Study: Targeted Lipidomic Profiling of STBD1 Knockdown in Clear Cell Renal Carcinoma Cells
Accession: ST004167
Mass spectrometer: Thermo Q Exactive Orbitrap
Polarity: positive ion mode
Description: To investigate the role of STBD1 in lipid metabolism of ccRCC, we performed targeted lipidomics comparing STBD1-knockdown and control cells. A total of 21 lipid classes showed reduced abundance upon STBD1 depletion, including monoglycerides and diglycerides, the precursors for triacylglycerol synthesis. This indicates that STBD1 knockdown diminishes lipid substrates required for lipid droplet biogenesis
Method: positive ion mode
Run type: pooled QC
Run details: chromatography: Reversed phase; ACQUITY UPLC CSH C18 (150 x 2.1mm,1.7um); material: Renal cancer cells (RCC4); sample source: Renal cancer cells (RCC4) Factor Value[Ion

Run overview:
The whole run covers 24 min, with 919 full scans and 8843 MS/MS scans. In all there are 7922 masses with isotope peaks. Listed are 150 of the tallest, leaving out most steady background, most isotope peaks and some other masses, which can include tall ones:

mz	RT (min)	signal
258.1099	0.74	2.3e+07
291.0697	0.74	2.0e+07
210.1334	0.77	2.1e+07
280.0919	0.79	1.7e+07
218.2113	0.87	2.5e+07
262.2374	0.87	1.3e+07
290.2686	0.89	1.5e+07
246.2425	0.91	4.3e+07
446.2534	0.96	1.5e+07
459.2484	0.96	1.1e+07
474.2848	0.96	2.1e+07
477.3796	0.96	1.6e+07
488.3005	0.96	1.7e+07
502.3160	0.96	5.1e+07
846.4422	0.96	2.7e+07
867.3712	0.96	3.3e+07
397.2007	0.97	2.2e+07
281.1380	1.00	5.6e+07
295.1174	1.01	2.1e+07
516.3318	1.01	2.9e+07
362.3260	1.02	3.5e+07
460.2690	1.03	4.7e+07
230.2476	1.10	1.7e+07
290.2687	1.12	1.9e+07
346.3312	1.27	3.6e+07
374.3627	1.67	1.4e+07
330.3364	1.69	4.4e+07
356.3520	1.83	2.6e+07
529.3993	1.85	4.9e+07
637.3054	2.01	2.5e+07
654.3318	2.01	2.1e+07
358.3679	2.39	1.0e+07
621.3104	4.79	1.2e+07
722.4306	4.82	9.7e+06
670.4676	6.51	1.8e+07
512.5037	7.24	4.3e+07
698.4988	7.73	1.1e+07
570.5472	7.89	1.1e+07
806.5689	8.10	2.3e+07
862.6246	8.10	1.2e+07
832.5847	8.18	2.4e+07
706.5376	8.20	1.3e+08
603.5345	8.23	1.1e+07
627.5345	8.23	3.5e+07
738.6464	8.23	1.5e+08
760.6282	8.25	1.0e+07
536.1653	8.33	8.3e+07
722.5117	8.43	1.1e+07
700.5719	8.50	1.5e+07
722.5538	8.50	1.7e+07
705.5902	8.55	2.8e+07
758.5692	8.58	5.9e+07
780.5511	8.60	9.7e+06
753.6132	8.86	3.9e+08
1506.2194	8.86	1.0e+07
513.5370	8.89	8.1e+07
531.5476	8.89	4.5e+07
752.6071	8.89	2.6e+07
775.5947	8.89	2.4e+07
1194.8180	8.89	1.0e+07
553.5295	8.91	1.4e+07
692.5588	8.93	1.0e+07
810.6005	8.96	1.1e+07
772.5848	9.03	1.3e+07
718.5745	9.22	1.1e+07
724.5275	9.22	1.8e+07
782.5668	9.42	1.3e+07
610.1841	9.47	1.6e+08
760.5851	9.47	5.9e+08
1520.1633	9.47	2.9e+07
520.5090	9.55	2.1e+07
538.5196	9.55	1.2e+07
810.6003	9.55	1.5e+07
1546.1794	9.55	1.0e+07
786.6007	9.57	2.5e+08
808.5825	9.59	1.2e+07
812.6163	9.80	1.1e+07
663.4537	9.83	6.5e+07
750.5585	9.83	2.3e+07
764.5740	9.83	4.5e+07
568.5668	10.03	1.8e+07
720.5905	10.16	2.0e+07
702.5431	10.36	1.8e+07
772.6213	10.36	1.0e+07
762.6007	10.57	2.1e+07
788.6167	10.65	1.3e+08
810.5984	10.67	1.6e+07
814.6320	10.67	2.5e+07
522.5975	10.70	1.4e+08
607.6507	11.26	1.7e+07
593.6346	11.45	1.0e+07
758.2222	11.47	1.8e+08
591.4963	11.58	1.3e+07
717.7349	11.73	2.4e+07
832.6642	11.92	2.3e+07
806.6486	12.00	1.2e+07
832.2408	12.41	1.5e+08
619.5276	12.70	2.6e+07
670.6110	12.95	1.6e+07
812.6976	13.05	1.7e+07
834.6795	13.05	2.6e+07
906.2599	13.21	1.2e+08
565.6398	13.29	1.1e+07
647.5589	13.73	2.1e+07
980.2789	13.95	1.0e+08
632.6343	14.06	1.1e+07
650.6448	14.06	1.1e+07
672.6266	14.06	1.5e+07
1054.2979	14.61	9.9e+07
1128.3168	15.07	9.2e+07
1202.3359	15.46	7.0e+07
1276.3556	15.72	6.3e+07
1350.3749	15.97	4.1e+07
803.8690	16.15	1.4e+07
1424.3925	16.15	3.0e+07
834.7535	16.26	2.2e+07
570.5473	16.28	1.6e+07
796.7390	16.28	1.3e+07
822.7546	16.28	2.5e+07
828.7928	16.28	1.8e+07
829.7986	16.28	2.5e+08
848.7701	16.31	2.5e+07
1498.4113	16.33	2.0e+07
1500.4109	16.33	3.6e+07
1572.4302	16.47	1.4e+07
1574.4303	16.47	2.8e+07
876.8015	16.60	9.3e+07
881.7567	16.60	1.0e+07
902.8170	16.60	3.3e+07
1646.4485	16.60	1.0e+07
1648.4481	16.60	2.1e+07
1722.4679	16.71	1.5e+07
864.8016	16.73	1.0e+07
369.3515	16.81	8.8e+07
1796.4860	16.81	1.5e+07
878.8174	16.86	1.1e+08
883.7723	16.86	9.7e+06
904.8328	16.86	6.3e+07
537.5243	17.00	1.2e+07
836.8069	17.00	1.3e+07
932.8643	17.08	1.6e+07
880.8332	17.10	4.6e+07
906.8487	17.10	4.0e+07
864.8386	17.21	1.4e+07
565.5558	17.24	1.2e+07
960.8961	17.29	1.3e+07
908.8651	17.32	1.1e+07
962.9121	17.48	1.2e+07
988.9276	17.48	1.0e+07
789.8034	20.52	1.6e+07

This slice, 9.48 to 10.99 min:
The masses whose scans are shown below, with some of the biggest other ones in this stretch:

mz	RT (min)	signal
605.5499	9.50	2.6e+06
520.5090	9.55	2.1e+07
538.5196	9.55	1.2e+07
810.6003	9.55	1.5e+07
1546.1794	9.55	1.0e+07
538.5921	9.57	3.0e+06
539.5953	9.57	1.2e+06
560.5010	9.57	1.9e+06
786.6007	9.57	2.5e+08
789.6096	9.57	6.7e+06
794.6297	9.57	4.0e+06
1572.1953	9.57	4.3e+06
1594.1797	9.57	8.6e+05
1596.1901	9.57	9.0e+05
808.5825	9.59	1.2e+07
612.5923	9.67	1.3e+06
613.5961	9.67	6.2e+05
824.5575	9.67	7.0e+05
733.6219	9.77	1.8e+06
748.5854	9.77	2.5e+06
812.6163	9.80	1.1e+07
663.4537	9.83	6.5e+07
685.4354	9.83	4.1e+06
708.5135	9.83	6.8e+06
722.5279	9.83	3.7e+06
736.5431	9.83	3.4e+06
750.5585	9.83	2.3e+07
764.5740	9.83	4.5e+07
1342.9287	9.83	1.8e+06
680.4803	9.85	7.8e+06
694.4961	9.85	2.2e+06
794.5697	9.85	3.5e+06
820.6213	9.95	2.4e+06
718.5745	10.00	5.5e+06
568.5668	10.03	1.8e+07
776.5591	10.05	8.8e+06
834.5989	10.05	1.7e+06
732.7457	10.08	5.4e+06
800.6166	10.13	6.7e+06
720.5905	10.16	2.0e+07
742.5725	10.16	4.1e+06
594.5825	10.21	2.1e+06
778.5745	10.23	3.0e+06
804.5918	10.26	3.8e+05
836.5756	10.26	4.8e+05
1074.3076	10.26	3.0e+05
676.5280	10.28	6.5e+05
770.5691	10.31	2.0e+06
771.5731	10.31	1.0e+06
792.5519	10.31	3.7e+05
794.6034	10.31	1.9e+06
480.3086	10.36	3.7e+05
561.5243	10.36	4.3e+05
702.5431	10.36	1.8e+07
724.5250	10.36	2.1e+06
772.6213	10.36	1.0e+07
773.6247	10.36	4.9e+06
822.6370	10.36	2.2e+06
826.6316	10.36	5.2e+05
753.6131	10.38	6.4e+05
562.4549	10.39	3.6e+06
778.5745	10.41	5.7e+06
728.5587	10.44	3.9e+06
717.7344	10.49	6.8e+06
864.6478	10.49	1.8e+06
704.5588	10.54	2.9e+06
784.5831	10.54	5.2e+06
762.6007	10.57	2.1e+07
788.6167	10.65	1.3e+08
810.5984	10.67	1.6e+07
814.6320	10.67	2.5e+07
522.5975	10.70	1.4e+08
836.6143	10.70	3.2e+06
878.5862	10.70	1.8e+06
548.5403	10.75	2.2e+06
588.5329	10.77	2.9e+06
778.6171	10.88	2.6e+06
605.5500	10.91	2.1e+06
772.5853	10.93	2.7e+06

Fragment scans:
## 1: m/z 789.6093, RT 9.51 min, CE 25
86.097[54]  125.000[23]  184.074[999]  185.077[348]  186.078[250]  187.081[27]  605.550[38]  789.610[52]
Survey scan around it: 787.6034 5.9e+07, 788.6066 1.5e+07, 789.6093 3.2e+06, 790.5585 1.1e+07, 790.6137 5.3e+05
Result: Tentative composition C43H86N2O8P+. Another ion of the same compound would help confirm this. (p = 0.65).
Fragment ions:
86.097 C5H12N+
184.074 C5H15NO4P+
789.610 C43H86N2O8P+ precursor

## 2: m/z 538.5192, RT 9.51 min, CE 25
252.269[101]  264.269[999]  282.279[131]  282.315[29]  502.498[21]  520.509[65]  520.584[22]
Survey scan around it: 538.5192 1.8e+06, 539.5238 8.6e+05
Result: Level 3: Cer 18:1;O2/16:0 | C34H67NO3 | [M+H]+.
Fragment ions:
252.269 C17H34N+
520.509 C34H66NO2+ loss of H2O

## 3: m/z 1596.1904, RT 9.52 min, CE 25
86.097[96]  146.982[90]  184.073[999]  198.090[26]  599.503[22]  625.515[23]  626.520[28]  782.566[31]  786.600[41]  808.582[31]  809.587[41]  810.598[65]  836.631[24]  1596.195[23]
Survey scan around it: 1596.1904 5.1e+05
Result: Tentative composition C90H169N2O16P2+.
Fragment ions:
86.097 C5H12N+
184.073 C5H15NO4P+
1596.195 C90H169N2O16P2+ precursor

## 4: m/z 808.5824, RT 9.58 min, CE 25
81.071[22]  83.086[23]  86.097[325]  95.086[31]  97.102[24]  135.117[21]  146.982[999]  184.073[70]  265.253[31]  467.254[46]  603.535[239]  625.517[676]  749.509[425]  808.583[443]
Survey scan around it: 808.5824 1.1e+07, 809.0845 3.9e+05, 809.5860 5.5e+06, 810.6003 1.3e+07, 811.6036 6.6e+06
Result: Likely formula C44H84NO8P ([M+Na]+, ion C44H84NNaO8P+). (p = 0.72).
Fragment ions:
86.097 C5H12N+
146.982 C2H5NaO4P+
467.254 C23H41NaO6P+
603.535 C37H72NaO4+
808.583 C44H84NNaO8P+ precursor

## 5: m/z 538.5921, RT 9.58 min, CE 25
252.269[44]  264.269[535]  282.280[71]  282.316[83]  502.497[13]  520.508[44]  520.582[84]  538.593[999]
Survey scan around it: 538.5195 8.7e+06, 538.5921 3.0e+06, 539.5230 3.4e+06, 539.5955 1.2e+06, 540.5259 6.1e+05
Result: Likely formula C36H75NO ([M+H]+, ion C36H76NO+). The spectrum may be mixed.

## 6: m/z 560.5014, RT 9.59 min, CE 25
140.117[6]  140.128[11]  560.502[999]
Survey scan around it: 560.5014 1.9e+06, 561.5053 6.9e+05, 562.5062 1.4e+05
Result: Comes out with scan 2, and the two masses fit one molecule, C34H67NO3, as [M+H]+ there and [M+Na]+ here. The ion is then C34H67NNaO3+.

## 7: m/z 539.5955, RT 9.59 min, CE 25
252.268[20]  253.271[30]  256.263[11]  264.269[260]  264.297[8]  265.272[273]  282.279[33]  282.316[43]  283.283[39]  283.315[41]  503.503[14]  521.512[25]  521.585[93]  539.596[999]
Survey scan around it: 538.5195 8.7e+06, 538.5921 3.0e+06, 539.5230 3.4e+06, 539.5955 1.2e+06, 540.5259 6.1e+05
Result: Ion formula C36H76NO+; adduct and structure open. What was isolated is the M+1 isotope of that ion. The spectrum may be mixed.

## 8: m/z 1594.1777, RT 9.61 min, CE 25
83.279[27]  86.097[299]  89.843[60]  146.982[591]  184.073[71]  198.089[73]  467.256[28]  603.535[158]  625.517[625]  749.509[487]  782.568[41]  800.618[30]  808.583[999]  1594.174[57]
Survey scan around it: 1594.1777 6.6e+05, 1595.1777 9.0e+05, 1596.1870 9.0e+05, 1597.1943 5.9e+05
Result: Appears at about the same time as scan 4, and the two masses fit one molecule, C44H84NO8P, as [M+Na]+ there and [2M+Na]+ here. That would make the ion C88H168N2NaO16P2+.

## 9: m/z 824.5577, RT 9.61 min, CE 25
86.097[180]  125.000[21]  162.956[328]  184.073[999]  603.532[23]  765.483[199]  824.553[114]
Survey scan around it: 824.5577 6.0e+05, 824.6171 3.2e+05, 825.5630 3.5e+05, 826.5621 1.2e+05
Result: Appears at about the same time as scan 4, and together they fit one molecule, C44H84NO8P, as [M+Na]+ there and [M+K]+ here. Probably PC 36:2, C44H84NO8P, as [M+K]+. Another ion of the same compound would help confirm this. (p = 0.80).
Fragment ions:
86.097 C5H12N+
162.956 C2H5KO4P+
824.553 C44H84KNO8P+ precursor

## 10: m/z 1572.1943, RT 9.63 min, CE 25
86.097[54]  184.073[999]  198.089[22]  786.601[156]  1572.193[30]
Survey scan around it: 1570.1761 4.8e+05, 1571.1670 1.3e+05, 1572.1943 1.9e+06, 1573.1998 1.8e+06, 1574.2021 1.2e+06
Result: [2M+H]+ of PC 36:2, C44H84NO8P. Another ion of the same compound would help confirm this. (p = 0.90).
Fragment ions:
86.097 C5H12N+
184.073 C5H15NO4P+
1572.193 C88H169N2O16P2+ precursor

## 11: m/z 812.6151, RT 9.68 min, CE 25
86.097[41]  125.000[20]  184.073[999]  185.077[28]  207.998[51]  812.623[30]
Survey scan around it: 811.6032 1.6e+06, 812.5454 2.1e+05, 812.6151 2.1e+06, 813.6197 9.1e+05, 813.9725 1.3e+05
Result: [M+H]+ of PC 38:3, C46H86NO8P (rule-based lipid annotation). Sum composition; the individual chains are not resolved.
Fragment ions:
86.097 C5H12N+
184.073 C5H15NO4P+
812.623 C46H87NO8P+ precursor

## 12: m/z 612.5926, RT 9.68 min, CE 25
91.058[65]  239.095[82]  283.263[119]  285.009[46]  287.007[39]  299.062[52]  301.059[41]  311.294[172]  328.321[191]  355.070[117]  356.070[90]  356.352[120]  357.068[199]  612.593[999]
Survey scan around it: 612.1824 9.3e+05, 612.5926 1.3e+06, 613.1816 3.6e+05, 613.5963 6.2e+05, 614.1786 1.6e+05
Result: Tentative composition C38H78NO4+. This scan alone may not settle the call.

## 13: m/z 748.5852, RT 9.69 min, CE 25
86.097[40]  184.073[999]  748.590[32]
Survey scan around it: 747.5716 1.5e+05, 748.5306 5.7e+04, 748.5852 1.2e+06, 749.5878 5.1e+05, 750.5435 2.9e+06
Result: Likely formula C41H82NO8P ([M+H]+, ion C41H83NO8P+). (p = 0.99).
Fragment ions:
184.073 C5H15NO4P+
748.590 C41H83NO8P+ precursor

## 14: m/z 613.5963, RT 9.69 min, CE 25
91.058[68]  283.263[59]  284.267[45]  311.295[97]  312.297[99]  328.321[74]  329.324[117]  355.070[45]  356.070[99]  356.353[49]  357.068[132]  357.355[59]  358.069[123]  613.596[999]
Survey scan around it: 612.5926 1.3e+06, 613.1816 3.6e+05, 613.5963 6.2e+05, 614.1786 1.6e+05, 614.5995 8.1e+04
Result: Tentative composition C38H78NO4+. What was isolated is the M+1 isotope of that ion.

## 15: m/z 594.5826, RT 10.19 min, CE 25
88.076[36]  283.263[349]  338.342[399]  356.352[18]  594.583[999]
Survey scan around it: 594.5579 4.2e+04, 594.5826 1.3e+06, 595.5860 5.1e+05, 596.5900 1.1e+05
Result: Ion formula C38H76NO3+; adduct and structure open.

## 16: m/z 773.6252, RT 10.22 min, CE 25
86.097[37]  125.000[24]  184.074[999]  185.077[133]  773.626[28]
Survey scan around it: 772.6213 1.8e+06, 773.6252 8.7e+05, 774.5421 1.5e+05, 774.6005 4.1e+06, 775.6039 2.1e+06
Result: Probably PC O-36:2, C44H86NO7P, as [M+H]+. What was isolated is the M+1 isotope of that ion. (p = 0.89)

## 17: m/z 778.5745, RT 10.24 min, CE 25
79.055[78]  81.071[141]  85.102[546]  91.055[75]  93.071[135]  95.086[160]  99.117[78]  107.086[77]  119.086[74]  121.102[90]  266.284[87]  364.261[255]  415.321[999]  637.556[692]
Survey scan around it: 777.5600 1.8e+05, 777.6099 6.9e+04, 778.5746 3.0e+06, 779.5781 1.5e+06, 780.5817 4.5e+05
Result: Ion formula C45H81NO7P+; adduct and structure open.

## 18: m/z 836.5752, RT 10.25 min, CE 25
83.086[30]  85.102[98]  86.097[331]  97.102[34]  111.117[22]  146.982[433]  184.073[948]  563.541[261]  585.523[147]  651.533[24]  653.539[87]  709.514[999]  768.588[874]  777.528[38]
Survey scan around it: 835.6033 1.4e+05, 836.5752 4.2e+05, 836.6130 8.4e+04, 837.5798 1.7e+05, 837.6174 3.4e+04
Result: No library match. Formula: undetermined. Fragments with one fitting formula: 86.097 C5H12N+, 85.102 C6H13+.

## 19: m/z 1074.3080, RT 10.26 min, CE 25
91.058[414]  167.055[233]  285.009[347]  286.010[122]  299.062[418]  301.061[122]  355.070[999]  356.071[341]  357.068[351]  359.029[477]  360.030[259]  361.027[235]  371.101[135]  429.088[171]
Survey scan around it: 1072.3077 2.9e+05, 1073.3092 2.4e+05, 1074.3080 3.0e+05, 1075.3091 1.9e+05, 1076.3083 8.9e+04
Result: Reads as siloxane background ion. (p = 0.95)

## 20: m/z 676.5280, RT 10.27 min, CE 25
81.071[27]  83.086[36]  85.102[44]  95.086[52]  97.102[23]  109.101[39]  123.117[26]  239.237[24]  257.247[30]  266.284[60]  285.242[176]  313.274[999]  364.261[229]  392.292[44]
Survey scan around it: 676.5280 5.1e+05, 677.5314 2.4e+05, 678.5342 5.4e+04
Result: Ion formula C37H75NO7P+; adduct and structure open.

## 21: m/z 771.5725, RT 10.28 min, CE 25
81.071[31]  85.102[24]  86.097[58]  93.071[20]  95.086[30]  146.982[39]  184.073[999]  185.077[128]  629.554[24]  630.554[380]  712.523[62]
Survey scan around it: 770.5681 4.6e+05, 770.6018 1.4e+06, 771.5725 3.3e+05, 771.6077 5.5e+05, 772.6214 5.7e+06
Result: Tentative composition C43H81NO8P+. What was isolated is the M+1 isotope of that ion. (p = 0.89) The spectrum may be mixed.

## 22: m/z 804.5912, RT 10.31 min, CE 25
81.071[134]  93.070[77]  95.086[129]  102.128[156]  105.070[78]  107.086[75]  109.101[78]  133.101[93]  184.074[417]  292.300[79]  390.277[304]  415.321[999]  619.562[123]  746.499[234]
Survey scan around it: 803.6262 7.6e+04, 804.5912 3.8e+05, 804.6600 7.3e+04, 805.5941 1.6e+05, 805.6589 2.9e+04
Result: Ion formula C47H83NO7P+; adduct and structure open. (p = 0.94). Class: Glycerophospholipids.
Fragment ions:
81.071 C6H9+
93.070 C7H9+
95.086 C7H11+
102.128 C6H16N+
105.070 C8H9+
107.086 C8H11+
109.101 C8H13+
133.101 C10H13+
184.074 C5H15NO4P+
390.277 C20H41NO4P+

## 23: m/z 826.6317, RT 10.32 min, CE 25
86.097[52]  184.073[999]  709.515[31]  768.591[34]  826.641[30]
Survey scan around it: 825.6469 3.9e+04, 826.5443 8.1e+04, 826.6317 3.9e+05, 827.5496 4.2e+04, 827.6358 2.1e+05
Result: Tentative composition C47H89NO8P+. (p = 0.87).
Fragment ions:
86.097 C5H12N+
184.073 C5H15NO4P+
826.641 C47H89NO8P+ precursor

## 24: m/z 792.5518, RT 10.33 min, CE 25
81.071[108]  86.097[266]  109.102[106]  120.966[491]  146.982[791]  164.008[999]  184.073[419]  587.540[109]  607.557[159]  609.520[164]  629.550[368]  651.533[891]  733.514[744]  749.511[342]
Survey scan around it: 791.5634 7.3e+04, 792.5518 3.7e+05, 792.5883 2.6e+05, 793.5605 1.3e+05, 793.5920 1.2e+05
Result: Tentative composition C43H80NNaO8P+. (p = 0.82).
Fragment ions:
81.071 C6H9+
86.097 C5H12N+
109.102 C8H13+
146.982 C2H5NaO4P+
164.008 C2H8NNaO4P+
587.540 C37H72NaO3+
629.550 C39H74NaO4+
749.511 C41H75NaO8P+ loss of C2H5N

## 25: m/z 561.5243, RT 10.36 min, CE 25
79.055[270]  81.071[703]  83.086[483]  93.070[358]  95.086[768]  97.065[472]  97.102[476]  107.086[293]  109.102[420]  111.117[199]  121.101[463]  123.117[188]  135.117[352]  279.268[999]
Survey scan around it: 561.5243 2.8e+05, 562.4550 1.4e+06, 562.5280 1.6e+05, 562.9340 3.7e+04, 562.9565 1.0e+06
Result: Tentative composition C37H69O3+. (p = 0.53).
Fragment ions:
79.055 C6H7+
81.071 C6H9+
83.086 C6H11+
93.070 C7H9+
95.086 C7H11+
97.065 C6H9O+
97.102 C7H13+
107.086 C8H11+
109.102 C8H13+
111.117 C8H15+
121.101 C9H13+
123.117 C9H15+
135.117 C10H15+
Chance of each structure for C37H68O3 [M+H]+:
19-hydroxyheptatriaconta-9,28-diene-18,20-dione, CCCCCCCCC=CCCCCCCCC(=O)C(O)C(=O)CCCCCCCC=CCCCCCCCC (0.06)
[(E)-18-oxononadec-9-en-7-yl] (E)-octadec-9-enoate, CCCCCCCCC=CCCCCCCCC(=O)OC(CC=CCCCCCCCC(C)=O)CCCCCC (0.04)
CCCCCCCCC=CCCCCCCCC(=O)COC(=O)CCCCCCCC=CCCCCCCCC (in silico) (0.03)
other (0.87)

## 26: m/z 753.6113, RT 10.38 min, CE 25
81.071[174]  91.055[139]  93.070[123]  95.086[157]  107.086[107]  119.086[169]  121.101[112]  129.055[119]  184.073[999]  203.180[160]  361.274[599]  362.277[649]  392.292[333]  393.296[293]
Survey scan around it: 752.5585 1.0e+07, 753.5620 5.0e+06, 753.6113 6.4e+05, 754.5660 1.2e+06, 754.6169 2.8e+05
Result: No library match. Formula: undetermined. Fragments with one fitting formula: 129.055 C6H9O3+, 121.101 C9H13+, 119.086 C9H11+, 107.086 C8H11+, 95.086 C7H11+, 93.070 C7H9+, 91.055 C7H7+, 81.071 C6H9+. The spectrum may be mixed.

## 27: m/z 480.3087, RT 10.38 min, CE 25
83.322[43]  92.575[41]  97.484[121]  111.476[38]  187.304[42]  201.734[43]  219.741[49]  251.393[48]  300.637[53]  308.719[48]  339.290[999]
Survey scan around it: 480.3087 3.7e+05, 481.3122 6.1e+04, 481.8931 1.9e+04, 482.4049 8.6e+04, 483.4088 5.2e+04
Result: Ion formula C23H47NO7P+; adduct and structure open. This scan alone may not settle the call.

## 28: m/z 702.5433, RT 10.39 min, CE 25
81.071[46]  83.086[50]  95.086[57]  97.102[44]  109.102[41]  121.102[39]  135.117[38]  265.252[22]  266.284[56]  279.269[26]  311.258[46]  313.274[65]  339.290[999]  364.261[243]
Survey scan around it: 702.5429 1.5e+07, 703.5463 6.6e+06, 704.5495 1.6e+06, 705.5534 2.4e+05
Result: Ion formula C39H77NO7P+; adduct and structure open.

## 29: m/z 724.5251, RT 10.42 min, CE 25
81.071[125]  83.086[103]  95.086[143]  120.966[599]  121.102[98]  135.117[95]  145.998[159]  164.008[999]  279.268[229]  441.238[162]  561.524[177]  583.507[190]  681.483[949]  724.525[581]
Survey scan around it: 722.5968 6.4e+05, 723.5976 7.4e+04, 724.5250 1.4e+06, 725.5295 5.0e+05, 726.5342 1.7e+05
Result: Likely formula C39H76NO7P ([M+Na]+, ion C39H76NNaO7P+).

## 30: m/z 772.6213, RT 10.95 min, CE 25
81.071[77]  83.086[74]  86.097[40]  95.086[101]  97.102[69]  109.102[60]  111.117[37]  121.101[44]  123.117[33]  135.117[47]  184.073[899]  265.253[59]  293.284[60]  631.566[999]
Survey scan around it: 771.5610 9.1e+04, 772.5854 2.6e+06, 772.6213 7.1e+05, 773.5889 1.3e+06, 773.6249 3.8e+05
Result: Ion formula C44H87NO7P+; adduct and structure open. (p = 0.97) Class: Glycerophospholipids. This scan alone may not settle the call. The spectrum may be mixed.
Fragment ions:
81.071 C6H9+
83.086 C6H11+
86.097 C5H12N+
95.086 C7H11+
97.102 C7H13+
109.102 C8H13+
121.101 C9H13+
135.117 C10H15+
184.073 C5H15NO4P+

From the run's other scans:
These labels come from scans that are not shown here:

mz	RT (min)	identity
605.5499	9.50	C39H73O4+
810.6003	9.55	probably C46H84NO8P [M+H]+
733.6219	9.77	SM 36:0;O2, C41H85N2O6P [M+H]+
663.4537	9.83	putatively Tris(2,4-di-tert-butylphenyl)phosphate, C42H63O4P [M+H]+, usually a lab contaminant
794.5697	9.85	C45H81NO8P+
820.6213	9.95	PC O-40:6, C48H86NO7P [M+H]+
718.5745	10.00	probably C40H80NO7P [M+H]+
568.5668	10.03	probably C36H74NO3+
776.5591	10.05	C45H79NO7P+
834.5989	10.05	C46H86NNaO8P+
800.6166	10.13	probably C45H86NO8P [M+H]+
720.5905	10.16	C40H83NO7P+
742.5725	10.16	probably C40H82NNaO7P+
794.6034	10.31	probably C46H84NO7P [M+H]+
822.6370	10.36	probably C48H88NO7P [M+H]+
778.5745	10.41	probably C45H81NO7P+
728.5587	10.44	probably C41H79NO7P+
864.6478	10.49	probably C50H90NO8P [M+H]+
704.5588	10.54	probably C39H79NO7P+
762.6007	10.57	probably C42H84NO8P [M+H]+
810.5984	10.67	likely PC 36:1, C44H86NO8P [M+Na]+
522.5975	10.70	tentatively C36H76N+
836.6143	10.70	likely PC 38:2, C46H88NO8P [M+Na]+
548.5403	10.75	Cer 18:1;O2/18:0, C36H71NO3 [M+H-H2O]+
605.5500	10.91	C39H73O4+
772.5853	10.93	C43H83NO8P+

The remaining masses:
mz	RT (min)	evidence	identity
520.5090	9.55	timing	probably [M+H-H2O]+ of the molecule that gives 538.5196 (Cer 18:1;O2/16:0)
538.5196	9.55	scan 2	Cer 18:1;O2/16:0, C34H67NO3 [M+H]+
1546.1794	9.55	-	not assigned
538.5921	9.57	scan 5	probably C36H75NO [M+H]+ (the spectrum may be mixed)
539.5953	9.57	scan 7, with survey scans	probably an isotope peak of 538.5921
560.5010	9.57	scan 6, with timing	probably [M+Na]+ of the molecule that gives 538.5196 (Cer 18:1;O2/16:0)
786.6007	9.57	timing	probably [M+H]+ of the molecule that gives 1572.1953 (likely PC 36:2)
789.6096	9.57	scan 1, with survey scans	probably an isotope peak of 786.6007, and not the ion that its scan alone suggests
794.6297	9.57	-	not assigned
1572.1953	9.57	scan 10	likely PC 36:2, C44H84NO8P [2M+H]+
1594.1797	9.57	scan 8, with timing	probably [2M+Na]+ of the molecule that gives 1572.1953 (likely PC 36:2)
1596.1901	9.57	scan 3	tentatively C90H169N2O16P2+
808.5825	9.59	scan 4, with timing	probably [M+Na]+ of the molecule that gives 824.5575 (likely PC 36:2)
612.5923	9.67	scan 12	tentatively C38H78NO4+
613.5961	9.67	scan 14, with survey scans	probably an isotope peak of 612.5923
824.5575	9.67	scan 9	likely PC 36:2, C44H84NO8P [M+K]+
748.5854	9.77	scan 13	probably C41H82NO8P [M+H]+
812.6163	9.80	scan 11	PC 38:3, C46H86NO8P [M+H]+
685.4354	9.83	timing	probably [M+Na]+ of the molecule that gives 663.4537 (putatively Tris(2,4-di-tert-butylphenyl)phosphate), usually a lab contaminant
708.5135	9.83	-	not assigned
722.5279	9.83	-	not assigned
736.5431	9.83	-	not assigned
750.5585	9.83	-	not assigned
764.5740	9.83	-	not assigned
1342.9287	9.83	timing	probably [2M+NH4]+ of the molecule that gives 663.4537 (putatively Tris(2,4-di-tert-butylphenyl)phosphate), usually a lab contaminant
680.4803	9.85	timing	probably [M+NH4]+ of the molecule that gives 663.4537 (putatively Tris(2,4-di-tert-butylphenyl)phosphate), usually a lab contaminant
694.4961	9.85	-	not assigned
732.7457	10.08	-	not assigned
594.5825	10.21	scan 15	probably C38H76NO3+
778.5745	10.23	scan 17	probably C45H81NO7P+
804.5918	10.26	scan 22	C47H83NO7P+
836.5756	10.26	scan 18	not assigned
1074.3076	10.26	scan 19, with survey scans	probably an isotope peak of 1072.3080
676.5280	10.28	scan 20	probably C37H75NO7P+
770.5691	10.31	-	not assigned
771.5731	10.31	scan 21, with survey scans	probably an isotope peak of 770.5691
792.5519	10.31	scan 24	tentatively C43H80NNaO8P+
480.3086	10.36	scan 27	probably C23H47NO7P+
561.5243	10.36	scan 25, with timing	C37H69O3+, probably an in-source fragment of the molecule that gives 724.5250 (C39H76NO7P)
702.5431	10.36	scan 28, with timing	probably [M+H]+ of the molecule that gives 724.5250 (C39H76NO7P)
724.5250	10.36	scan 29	probably C39H76NO7P [M+Na]+
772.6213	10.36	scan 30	probably C44H87NO7P+ (the spectrum may be mixed)
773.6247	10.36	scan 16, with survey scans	probably an isotope peak of 772.6213
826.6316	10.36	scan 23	tentatively C47H89NO8P+
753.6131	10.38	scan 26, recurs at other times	not assigned (perhaps background, or a peak's tail)
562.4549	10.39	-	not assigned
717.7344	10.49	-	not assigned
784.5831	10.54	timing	probably [M+Na]+ of the molecule that gives 762.6007 (C42H84NO8P)
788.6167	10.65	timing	probably [M+H]+ of the molecule that gives 810.5984 (likely PC 36:1)
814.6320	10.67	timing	probably [M+H]+ of the molecule that gives 836.6143 (likely PC 38:2)
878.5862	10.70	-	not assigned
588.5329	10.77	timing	probably [M+Na]+ of the molecule that gives 548.5403 (Cer 18:1;O2/18:0)
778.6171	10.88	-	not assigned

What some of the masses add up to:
- At 9.55 min, 3 masses probably come from one molecule, Cer 18:1;O2/16:0 (C34H67NO3): 538.5196 [M+H]+, 560.5010 [M+Na]+ and 520.5090 [M+H-H2O]+.
- At 9.57 min, 3 masses probably come from one molecule, likely PC 36:2 (C44H84NO8P): 1572.1953 [2M+H]+, 786.6007 [M+H]+ and 1594.1797 [2M+Na]+.
- At 9.67 min, 2 masses probably come from one molecule, likely PC 36:2 (C44H84NO8P): 824.5575 [M+K]+ and 808.5825 [M+Na]+.
- At 9.83 min, 4 masses probably come from one molecule, putatively Tris(2,4-di-tert-butylphenyl)phosphate (C42H63O4P), usually a lab contaminant: 663.4537 [M+H]+, 685.4354 [M+Na]+, 680.4803 [M+NH4]+ and 1342.9287 [2M+NH4]+.
- At 10.36 min, 3 masses probably come from one molecule, C39H76NO7P: 724.5250 [M+Na]+, 702.5431 [M+H]+ and 561.5243 fragment.
- At 10.57 min, 2 masses probably come from one molecule, C42H84NO8P: 762.6007 [M+H]+ and 784.5831 [M+Na]+.
- At 10.67 min, 2 masses probably come from one molecule, likely PC 36:1 (C44H86NO8P): 810.5984 [M+Na]+ and 788.6167 [M+H]+.
- At 10.70 min, 2 masses probably come from one molecule, likely PC 38:2 (C46H88NO8P): 836.6143 [M+Na]+ and 814.6320 [M+H]+.
- At 10.75 min, 2 masses probably come from one molecule, Cer 18:1;O2/18:0 (C36H71NO3): 548.5403 [M+H-H2O]+ and 588.5329 [M+Na]+.